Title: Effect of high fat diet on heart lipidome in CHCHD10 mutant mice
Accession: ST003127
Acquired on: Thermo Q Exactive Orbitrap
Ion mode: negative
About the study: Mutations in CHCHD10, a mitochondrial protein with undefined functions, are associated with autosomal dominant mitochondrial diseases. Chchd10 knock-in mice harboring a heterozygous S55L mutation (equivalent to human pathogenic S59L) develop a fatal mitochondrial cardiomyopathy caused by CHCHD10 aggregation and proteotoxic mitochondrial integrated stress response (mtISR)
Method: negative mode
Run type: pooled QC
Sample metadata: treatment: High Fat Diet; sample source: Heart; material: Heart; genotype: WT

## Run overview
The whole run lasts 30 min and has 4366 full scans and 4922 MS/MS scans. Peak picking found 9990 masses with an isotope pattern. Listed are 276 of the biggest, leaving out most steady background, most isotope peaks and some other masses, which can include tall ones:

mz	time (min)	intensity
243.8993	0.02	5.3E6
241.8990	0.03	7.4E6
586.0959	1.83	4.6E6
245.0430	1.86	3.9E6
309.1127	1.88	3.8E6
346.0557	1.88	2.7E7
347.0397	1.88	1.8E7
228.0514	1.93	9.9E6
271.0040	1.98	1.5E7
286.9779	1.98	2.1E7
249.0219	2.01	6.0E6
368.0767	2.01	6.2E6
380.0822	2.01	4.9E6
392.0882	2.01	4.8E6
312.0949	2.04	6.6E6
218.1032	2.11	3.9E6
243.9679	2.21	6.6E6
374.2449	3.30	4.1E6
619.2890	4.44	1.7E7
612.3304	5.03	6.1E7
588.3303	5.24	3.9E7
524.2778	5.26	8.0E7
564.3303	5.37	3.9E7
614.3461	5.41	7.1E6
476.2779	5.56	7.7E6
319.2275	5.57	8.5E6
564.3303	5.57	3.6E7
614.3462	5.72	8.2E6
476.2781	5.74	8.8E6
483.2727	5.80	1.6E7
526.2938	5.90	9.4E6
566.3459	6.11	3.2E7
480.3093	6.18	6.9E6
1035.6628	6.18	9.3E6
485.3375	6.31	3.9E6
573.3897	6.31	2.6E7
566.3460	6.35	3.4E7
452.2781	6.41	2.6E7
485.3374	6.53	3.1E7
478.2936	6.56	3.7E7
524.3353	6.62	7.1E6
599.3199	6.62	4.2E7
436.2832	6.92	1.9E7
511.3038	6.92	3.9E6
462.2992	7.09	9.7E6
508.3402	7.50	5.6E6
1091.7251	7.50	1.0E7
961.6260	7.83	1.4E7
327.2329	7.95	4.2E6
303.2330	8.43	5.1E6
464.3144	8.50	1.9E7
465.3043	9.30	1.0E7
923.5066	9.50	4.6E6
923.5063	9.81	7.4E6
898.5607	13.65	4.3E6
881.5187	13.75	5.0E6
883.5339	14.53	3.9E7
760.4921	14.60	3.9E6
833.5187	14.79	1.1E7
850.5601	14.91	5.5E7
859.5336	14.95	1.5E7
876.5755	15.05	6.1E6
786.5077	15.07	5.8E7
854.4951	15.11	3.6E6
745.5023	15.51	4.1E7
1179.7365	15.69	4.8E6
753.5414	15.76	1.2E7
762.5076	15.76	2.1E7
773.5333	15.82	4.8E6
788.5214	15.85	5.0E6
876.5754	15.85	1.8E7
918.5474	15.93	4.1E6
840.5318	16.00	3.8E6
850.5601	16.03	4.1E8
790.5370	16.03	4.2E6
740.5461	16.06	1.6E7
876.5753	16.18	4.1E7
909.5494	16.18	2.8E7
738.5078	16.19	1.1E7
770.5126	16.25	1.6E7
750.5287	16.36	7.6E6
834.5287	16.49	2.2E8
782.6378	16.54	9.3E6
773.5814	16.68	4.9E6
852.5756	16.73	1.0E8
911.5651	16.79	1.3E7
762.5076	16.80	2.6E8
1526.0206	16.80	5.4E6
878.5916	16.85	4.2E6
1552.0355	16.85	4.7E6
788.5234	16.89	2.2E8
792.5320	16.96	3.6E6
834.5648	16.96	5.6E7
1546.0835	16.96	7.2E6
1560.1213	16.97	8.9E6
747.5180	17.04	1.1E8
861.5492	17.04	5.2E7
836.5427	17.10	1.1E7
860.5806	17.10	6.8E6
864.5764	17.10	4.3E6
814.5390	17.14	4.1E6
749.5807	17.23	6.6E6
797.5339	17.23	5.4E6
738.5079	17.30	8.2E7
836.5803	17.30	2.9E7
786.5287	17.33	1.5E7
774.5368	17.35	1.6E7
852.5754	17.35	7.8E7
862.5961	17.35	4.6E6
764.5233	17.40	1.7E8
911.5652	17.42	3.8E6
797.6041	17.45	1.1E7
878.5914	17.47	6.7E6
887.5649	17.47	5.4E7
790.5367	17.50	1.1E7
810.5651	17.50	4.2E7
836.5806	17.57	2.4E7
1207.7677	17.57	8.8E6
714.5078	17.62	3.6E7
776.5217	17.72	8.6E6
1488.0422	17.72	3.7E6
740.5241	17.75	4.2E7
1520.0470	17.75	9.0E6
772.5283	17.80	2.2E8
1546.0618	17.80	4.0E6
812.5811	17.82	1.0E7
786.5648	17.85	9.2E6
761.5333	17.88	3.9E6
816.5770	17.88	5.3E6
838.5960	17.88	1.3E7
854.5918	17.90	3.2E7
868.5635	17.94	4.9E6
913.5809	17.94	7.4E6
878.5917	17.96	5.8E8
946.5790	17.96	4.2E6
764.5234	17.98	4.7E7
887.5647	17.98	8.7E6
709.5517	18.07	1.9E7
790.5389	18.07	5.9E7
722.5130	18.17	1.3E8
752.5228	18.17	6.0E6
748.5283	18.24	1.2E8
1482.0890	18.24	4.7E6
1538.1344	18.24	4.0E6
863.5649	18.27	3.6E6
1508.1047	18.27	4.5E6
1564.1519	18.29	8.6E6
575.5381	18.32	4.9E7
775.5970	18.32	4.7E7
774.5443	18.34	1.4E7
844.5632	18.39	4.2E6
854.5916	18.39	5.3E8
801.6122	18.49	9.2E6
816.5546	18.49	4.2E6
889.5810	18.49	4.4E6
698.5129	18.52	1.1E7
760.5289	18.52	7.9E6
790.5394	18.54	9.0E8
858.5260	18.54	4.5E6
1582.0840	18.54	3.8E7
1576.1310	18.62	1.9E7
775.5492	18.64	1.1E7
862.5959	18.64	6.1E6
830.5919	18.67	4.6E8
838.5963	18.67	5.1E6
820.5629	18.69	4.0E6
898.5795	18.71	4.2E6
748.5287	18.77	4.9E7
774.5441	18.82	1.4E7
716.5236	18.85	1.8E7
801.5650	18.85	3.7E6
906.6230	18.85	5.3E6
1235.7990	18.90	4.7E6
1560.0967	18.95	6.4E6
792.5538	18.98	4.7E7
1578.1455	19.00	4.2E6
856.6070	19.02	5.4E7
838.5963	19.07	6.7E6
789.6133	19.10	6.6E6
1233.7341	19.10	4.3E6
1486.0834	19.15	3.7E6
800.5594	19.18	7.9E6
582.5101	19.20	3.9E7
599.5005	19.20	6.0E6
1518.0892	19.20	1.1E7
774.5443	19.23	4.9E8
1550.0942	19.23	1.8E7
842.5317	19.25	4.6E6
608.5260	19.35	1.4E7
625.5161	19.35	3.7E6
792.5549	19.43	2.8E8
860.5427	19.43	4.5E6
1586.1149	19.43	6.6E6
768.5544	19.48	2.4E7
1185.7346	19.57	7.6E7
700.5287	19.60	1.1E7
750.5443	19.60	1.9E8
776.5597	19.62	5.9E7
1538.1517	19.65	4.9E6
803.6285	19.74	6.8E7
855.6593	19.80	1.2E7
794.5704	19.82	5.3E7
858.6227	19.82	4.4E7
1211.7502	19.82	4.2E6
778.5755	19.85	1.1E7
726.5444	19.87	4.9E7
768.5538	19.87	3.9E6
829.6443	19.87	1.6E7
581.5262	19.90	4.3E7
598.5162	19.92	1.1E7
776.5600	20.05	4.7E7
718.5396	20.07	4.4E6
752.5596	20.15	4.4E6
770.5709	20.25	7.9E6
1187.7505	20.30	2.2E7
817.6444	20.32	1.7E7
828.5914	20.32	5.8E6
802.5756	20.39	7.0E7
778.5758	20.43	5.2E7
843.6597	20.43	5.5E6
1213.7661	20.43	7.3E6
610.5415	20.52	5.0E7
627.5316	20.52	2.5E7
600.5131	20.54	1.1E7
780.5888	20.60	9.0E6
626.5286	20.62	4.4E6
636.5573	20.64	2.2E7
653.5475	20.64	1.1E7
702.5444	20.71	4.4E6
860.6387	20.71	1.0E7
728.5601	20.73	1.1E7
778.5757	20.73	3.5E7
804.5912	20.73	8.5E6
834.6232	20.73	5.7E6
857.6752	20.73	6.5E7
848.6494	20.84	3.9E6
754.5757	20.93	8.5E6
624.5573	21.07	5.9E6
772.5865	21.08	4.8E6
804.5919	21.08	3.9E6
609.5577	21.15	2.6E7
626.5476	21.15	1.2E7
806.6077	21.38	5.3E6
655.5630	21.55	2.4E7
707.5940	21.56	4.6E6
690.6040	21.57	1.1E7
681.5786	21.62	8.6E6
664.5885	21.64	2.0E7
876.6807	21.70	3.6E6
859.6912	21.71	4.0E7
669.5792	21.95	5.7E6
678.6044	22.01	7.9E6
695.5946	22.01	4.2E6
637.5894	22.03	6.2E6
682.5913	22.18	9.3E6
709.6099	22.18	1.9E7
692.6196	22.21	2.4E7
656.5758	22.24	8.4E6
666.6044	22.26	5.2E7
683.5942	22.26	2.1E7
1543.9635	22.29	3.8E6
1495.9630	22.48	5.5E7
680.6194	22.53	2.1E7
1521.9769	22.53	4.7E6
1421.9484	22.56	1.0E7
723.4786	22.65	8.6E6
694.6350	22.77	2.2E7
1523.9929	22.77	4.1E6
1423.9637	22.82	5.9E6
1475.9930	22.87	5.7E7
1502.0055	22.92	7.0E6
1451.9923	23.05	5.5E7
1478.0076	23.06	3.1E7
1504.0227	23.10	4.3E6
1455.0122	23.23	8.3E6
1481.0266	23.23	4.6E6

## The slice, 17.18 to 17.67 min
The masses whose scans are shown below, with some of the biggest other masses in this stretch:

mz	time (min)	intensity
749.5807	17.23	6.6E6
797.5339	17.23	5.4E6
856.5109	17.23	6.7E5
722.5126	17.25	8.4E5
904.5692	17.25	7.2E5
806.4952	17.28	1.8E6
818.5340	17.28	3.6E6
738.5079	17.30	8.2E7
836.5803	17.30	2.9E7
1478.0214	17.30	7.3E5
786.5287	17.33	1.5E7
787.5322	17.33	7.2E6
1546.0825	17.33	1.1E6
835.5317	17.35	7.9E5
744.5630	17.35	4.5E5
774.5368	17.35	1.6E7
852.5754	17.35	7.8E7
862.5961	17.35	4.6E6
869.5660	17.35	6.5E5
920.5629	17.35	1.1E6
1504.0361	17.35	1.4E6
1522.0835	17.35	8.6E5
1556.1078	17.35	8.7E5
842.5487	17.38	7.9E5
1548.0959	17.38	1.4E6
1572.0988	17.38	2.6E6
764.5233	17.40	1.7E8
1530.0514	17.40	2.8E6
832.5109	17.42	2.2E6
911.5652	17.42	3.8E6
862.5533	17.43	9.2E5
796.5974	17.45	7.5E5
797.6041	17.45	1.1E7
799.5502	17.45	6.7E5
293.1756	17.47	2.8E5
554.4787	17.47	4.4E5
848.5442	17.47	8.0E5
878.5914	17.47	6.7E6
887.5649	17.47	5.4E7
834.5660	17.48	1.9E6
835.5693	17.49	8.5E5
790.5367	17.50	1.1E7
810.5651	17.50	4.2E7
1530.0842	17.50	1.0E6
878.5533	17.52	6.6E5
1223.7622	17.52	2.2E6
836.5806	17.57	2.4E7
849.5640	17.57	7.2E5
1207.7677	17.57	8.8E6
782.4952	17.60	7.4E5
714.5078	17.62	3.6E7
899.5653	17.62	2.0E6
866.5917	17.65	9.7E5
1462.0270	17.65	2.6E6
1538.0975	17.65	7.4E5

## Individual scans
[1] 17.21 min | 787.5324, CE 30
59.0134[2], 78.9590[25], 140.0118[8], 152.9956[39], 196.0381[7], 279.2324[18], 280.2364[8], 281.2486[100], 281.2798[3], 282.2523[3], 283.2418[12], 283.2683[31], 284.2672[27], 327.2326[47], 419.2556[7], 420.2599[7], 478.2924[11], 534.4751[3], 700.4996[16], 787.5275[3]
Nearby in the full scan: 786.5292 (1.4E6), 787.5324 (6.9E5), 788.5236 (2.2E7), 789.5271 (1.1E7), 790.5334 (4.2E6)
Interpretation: [M-H]- of PS 36:2, C42H78NO10P. The selected precursor is its M+1 isotope peak.

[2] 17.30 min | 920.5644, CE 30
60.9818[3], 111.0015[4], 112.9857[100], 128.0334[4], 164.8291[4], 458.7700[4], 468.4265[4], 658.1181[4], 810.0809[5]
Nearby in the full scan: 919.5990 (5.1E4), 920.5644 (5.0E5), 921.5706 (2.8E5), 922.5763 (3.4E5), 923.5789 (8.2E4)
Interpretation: Composition C48H84NNaO12P-; not identified further. This ion alone may not settle the call.

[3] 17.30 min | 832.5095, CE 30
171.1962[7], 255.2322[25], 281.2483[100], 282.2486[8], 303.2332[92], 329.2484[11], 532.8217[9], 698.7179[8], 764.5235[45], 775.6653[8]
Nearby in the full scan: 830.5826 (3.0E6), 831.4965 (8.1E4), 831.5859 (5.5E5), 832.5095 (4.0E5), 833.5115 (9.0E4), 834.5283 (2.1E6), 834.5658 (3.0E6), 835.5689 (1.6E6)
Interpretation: Probably PE 38:5, C43H76NO8P, as [M-H+HCOONa]-. This ion alone may not settle the call.

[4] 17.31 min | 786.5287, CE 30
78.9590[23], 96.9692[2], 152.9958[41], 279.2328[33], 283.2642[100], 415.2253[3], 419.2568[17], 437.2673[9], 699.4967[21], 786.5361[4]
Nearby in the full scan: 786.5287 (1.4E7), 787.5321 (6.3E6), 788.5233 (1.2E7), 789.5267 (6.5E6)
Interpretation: Level 3: PS 18:0_18:2 | C42H78NO10P | [M-H]-.

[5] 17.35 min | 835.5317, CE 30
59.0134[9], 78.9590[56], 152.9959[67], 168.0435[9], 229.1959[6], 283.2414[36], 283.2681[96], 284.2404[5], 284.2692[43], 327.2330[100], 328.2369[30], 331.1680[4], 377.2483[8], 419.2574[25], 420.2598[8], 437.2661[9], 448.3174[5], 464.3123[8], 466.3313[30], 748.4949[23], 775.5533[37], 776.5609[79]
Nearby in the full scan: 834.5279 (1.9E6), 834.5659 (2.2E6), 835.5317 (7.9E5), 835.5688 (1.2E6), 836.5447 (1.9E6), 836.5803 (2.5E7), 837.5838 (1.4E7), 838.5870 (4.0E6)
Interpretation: Composition C43H80O13P-; not identified further. This scan alone may not settle the call. The spectrum may be mixed.

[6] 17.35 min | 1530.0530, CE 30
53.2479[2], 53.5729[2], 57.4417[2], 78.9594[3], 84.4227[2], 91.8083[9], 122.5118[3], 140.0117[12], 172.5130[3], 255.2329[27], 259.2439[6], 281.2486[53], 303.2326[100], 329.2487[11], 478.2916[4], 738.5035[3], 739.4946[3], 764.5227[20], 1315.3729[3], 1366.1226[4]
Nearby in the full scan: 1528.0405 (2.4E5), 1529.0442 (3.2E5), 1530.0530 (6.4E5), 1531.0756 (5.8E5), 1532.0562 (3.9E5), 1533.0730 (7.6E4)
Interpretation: Comes out with scan 3, and together they fit one molecule, C43H76NO8P, as [M-H+HCOONa]- there and [2M-H]- here. That would make the ion C86H151N2O16P2-.

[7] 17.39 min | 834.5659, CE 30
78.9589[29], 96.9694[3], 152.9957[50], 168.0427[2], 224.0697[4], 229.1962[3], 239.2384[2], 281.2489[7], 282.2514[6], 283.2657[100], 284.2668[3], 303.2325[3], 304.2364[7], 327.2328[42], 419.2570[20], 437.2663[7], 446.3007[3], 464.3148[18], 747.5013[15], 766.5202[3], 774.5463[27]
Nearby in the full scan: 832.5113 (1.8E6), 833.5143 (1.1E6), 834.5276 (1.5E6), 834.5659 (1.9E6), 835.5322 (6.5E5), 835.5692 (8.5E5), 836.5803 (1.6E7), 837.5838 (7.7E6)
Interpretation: Precursor loses C2H4O2 to 774.5463. Composition C47H81NO9P-; not identified further. Likely class: Glycerophospholipids.

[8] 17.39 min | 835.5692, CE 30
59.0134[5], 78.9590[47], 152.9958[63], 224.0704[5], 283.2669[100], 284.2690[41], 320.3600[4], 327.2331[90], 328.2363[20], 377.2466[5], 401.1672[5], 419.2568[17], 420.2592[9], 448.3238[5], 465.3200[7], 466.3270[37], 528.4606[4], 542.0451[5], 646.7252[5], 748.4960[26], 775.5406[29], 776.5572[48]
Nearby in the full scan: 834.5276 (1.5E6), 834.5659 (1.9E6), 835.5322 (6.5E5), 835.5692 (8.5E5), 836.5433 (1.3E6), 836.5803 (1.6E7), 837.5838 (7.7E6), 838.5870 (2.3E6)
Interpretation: Composition C47H81NO9P-; not identified further. The selected precursor is its M+1 isotope peak.

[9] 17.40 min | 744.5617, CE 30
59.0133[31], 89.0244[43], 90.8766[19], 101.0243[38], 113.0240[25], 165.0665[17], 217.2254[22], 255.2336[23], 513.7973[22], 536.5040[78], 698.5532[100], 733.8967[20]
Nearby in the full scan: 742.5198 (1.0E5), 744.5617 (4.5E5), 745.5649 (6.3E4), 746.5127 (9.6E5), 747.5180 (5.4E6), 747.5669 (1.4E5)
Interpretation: Composition C41H78NO10-; not identified further.

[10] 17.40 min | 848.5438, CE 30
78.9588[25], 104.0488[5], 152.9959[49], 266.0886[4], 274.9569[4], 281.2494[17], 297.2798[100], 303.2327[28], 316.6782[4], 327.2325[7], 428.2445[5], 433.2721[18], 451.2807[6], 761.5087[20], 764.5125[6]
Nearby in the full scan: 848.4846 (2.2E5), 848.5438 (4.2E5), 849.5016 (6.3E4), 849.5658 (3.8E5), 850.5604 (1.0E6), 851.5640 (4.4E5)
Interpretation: Lipid: PS 19:0_22:6 (C47H80NO10P, [M-H]-).

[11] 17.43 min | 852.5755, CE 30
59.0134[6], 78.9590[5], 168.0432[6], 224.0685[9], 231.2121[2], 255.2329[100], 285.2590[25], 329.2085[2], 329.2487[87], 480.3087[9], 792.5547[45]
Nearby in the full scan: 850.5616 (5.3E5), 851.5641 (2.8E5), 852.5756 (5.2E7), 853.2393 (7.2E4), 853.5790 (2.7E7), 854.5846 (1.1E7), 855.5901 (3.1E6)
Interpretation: [M+HCOO]- of PC 16:0_22:5, C46H82NO8P (rule-based lipid annotation).

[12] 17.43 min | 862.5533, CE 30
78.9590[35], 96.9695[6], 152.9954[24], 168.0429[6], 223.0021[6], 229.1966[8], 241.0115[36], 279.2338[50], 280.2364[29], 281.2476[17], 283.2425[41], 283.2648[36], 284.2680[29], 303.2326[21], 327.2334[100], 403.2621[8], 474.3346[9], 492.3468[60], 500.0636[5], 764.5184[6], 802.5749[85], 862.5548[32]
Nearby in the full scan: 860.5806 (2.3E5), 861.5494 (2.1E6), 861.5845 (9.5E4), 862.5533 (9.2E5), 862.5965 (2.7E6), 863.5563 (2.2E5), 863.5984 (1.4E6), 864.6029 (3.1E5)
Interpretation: [M-H]- of PI 36:2, C45H83O13P. The selected precursor is its M+1 isotope peak. The spectrum may be mixed.

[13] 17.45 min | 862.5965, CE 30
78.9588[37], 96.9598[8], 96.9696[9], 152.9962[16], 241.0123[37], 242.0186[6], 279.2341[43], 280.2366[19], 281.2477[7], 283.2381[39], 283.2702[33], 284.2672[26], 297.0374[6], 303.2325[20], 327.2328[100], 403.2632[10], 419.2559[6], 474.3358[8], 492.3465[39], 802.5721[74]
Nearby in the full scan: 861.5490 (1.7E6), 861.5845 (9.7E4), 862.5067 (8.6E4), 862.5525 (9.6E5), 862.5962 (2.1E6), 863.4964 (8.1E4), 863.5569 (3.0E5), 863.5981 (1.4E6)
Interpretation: Probably PC O-40:7, C48H84NO7P, as [M+HCOO]-.

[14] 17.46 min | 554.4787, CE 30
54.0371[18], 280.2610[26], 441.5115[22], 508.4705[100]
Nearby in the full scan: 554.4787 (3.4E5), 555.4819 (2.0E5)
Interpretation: Tentative composition C33H64NO5-.

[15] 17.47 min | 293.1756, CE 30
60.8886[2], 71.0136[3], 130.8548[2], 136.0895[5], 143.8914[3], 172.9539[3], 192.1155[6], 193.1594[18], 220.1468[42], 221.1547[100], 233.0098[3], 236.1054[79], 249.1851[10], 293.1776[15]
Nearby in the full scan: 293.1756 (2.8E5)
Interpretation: Precursor loses CO2 to 249.1851. Likely CC(C)(C)C1=CC(O)(CCC(=O)O)C=C(C(C)(C)C)C1=O or a close isomer (C17H26O4, [M-H]-).
Ranked candidates for C17H26O4 [M-H]-:
  CC(C)(C)C1=CC(O)(CCC(=O)O)C=C(C(C)(C)C)C1=O: 0.44
  none of these: 0.56

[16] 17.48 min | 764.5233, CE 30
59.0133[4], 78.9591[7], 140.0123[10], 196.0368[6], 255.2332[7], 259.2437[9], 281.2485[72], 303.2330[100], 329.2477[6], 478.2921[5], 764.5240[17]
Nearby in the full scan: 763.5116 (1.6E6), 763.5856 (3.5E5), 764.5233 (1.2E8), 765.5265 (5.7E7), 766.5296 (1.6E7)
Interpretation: Comes out with scan 3, and together they fit one molecule, C43H76NO8P, as [M-H+HCOONa]- there and [M-H]- here. The fragments point to phosphatidylethanolamine: PE 18:1_20:4, C43H76NO8P, [M-H]-. Double-bond positions are not determined.

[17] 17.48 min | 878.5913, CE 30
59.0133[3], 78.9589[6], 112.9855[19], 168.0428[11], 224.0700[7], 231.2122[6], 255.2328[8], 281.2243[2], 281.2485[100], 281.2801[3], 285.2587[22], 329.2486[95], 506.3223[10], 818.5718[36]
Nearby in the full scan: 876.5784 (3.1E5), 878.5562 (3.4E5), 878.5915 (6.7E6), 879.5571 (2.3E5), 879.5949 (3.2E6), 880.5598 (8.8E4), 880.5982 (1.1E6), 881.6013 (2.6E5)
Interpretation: Level 3: PC 18:1_22:5 | C48H84NO8P | [M+HCOO]-.

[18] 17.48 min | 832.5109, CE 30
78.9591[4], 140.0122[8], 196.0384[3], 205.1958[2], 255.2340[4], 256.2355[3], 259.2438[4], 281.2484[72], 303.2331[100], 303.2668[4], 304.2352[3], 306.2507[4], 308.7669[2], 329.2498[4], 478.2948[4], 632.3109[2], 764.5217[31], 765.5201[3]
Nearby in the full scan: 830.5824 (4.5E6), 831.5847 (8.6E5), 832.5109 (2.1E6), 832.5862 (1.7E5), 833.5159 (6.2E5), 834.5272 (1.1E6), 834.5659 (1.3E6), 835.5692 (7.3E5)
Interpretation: [M-H+HCOONa]- of PE 38:5, C43H76NO8P. This ion alone may not settle the call.

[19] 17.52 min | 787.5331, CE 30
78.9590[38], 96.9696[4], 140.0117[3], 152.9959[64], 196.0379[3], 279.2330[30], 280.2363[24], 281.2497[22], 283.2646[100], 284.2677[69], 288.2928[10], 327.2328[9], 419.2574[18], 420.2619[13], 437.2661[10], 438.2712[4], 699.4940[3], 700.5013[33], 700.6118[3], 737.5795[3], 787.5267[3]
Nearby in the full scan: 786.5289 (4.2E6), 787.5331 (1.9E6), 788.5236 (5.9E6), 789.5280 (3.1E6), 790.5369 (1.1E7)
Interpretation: [M-H]- of PS 36:2, C42H78NO10P. The selected precursor is its M+1 isotope peak.

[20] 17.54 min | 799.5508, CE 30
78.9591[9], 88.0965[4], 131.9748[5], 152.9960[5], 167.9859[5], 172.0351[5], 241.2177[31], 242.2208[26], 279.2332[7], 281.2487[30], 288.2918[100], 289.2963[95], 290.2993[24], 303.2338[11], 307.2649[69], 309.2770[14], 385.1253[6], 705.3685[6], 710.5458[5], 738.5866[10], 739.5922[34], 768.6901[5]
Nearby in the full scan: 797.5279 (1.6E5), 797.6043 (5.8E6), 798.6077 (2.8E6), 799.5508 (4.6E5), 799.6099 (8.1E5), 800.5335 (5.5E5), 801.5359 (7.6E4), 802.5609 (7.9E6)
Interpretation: Tentative composition C44H80O10P-. Much of the strong signal is not assigned to this ion. The spectrum may be mixed.

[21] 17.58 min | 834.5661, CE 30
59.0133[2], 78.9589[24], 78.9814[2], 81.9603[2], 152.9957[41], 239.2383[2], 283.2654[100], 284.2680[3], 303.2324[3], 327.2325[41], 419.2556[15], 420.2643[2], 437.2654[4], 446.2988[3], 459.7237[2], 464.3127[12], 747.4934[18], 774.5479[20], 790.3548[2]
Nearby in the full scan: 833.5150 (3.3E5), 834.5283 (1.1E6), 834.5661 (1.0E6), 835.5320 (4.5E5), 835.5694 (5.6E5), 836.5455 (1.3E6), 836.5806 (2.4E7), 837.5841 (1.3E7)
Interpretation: Composition C47H81NO9P-; not identified further. The spectrum may be mixed.

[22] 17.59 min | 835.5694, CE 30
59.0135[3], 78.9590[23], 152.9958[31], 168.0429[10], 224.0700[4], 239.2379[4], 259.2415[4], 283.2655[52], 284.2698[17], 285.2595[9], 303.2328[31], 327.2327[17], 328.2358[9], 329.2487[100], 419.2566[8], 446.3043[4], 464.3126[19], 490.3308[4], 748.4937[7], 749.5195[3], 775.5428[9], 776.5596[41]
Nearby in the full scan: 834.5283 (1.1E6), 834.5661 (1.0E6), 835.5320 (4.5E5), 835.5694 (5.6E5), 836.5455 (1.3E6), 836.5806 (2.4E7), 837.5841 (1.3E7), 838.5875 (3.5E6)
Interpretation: C47H81NO9P-; most likely C47H82NO9P as [M-H]-. No structure assigned. The selected precursor is its M+1 isotope peak.

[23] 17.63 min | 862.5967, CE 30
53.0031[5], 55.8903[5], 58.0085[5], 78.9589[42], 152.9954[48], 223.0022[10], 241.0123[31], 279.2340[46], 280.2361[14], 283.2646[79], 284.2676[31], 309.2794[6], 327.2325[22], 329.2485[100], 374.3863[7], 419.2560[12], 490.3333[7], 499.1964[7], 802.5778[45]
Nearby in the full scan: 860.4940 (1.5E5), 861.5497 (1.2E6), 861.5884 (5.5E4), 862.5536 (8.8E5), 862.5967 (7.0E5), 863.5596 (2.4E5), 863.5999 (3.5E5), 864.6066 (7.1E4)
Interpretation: Tentative composition C49H85NO9P-. The spectrum may be mixed.

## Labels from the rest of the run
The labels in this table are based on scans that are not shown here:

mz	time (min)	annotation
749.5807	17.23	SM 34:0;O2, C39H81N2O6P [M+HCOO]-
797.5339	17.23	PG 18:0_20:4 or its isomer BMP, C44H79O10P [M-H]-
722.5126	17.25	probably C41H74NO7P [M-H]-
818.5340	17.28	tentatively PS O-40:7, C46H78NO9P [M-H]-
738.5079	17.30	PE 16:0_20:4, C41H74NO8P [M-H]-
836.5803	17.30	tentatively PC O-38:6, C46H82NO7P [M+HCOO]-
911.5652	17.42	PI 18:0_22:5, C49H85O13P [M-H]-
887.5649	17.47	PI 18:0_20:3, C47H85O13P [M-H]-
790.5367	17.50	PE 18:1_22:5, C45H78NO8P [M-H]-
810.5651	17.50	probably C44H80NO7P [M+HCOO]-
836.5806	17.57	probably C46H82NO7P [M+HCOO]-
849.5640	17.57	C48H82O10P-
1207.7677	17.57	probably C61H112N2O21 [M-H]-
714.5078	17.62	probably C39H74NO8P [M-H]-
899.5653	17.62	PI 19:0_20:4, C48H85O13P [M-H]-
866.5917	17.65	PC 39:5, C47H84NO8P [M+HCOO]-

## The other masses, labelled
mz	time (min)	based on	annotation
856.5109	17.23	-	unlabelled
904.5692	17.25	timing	probably [M+HCOO+HCOONa]- of the molecule that gives 836.5803 (tentatively PC O-38:6)
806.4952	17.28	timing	probably [M-H+HCOONa]- of the molecule that gives 738.5079 (PE 16:0_20:4)
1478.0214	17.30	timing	probably [2M-H]- of the molecule that gives 738.5079 (PE 16:0_20:4)
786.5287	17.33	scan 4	PS 18:0_18:2, C42H78NO10P [M-H]-
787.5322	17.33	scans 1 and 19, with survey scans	probably an isotope peak of 786.5287
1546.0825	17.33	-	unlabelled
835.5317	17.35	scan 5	probably C43H80O13P- (the spectrum may be mixed)
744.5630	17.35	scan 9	C41H78NO10-
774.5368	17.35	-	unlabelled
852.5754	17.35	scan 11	PC 16:0_22:5, C46H82NO8P [M+HCOO]-
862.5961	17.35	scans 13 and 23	likely PC O-40:7, C48H84NO7P [M+HCOO]-
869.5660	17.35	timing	probably [M+NO3]- of the molecule that gives 852.5754 (PC 16:0_22:5)
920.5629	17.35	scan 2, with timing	probably [M+HCOO+HCOONa]- of the molecule that gives 852.5754 (PC 16:0_22:5)
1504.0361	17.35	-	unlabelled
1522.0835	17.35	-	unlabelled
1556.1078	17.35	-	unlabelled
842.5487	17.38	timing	probably [M+Cl]- of the molecule that gives 852.5754 (PC 16:0_22:5)
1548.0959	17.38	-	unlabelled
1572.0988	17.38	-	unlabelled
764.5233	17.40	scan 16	PE 18:1_20:4, C43H76NO8P [M-H]-
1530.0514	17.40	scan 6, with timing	probably [2M-H]- of the molecule that gives 764.5233 (PE 18:1_20:4)
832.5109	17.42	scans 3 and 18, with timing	probably [M-H+HCOONa]- of the molecule that gives 764.5233 (PE 18:1_20:4)
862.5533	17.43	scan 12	perhaps an isotope peak of C45H82O13P-
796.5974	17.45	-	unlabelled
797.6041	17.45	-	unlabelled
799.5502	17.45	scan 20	tentatively C44H80O10P- (the spectrum may be mixed)
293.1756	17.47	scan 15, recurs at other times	likely CC(C)(C)C1=CC(O)(CCC(=O)O)C=C(C(C)(C)C)C1=O or an isomer, C17H26O4 [M-H]-, usually a lab contaminant (perhaps background, or a peak's tail)
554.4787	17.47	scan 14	tentatively C33H64NO5-
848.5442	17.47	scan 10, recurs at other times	PS 19:0_22:6, C47H80NO10P [M-H]- (perhaps background, or a peak's tail)
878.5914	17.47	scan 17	PC 18:1_22:5, C48H84NO8P [M+HCOO]-
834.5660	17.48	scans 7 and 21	C47H81NO9P-
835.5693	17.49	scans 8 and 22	perhaps an isotope peak of C47H81NO9P-
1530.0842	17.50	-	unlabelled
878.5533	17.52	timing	probably [M+HCOO+HCOONa]- of the molecule that gives 810.5651 (C44H80NO7P)
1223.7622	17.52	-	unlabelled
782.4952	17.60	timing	probably [M-H+HCOONa]- of the molecule that gives 714.5078 (C39H74NO8P)
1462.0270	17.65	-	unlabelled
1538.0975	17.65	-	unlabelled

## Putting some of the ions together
- At 17.30 min, 3 masses probably come from one molecule, PE 16:0_20:4 (C41H74NO8P): 738.5079 [M-H]-, 806.4952 [M-H+HCOONa]- and 1478.0214 [2M-H]-.
- At 17.30 min, 2 masses probably come from one molecule, tentatively PC O-38:6 (C46H82NO7P): 836.5803 [M+HCOO]- and 904.5692 [M+HCOO+HCOONa]-.
- At 17.35 min, 4 masses probably come from one molecule, PC 16:0_22:5 (C46H82NO8P): 852.5754 [M+HCOO]-, 842.5487 [M+Cl]-, 869.5660 [M+NO3]- and 920.5629 [M+HCOO+HCOONa]-.
- At 17.40 min, 3 masses probably come from one molecule, PE 18:1_20:4 (C43H76NO8P): 764.5233 [M-H]-, 832.5109 [M-H+HCOONa]- and 1530.0514 [2M-H]-.
- At 17.50 min, 2 masses probably come from one molecule, C44H80NO7P: 810.5651 [M+HCOO]- and 878.5533 [M+HCOO+HCOONa]-.
- At 17.62 min, 2 masses probably come from one molecule, C39H74NO8P: 714.5078 [M-H]- and 782.4952 [M-H+HCOONa]-.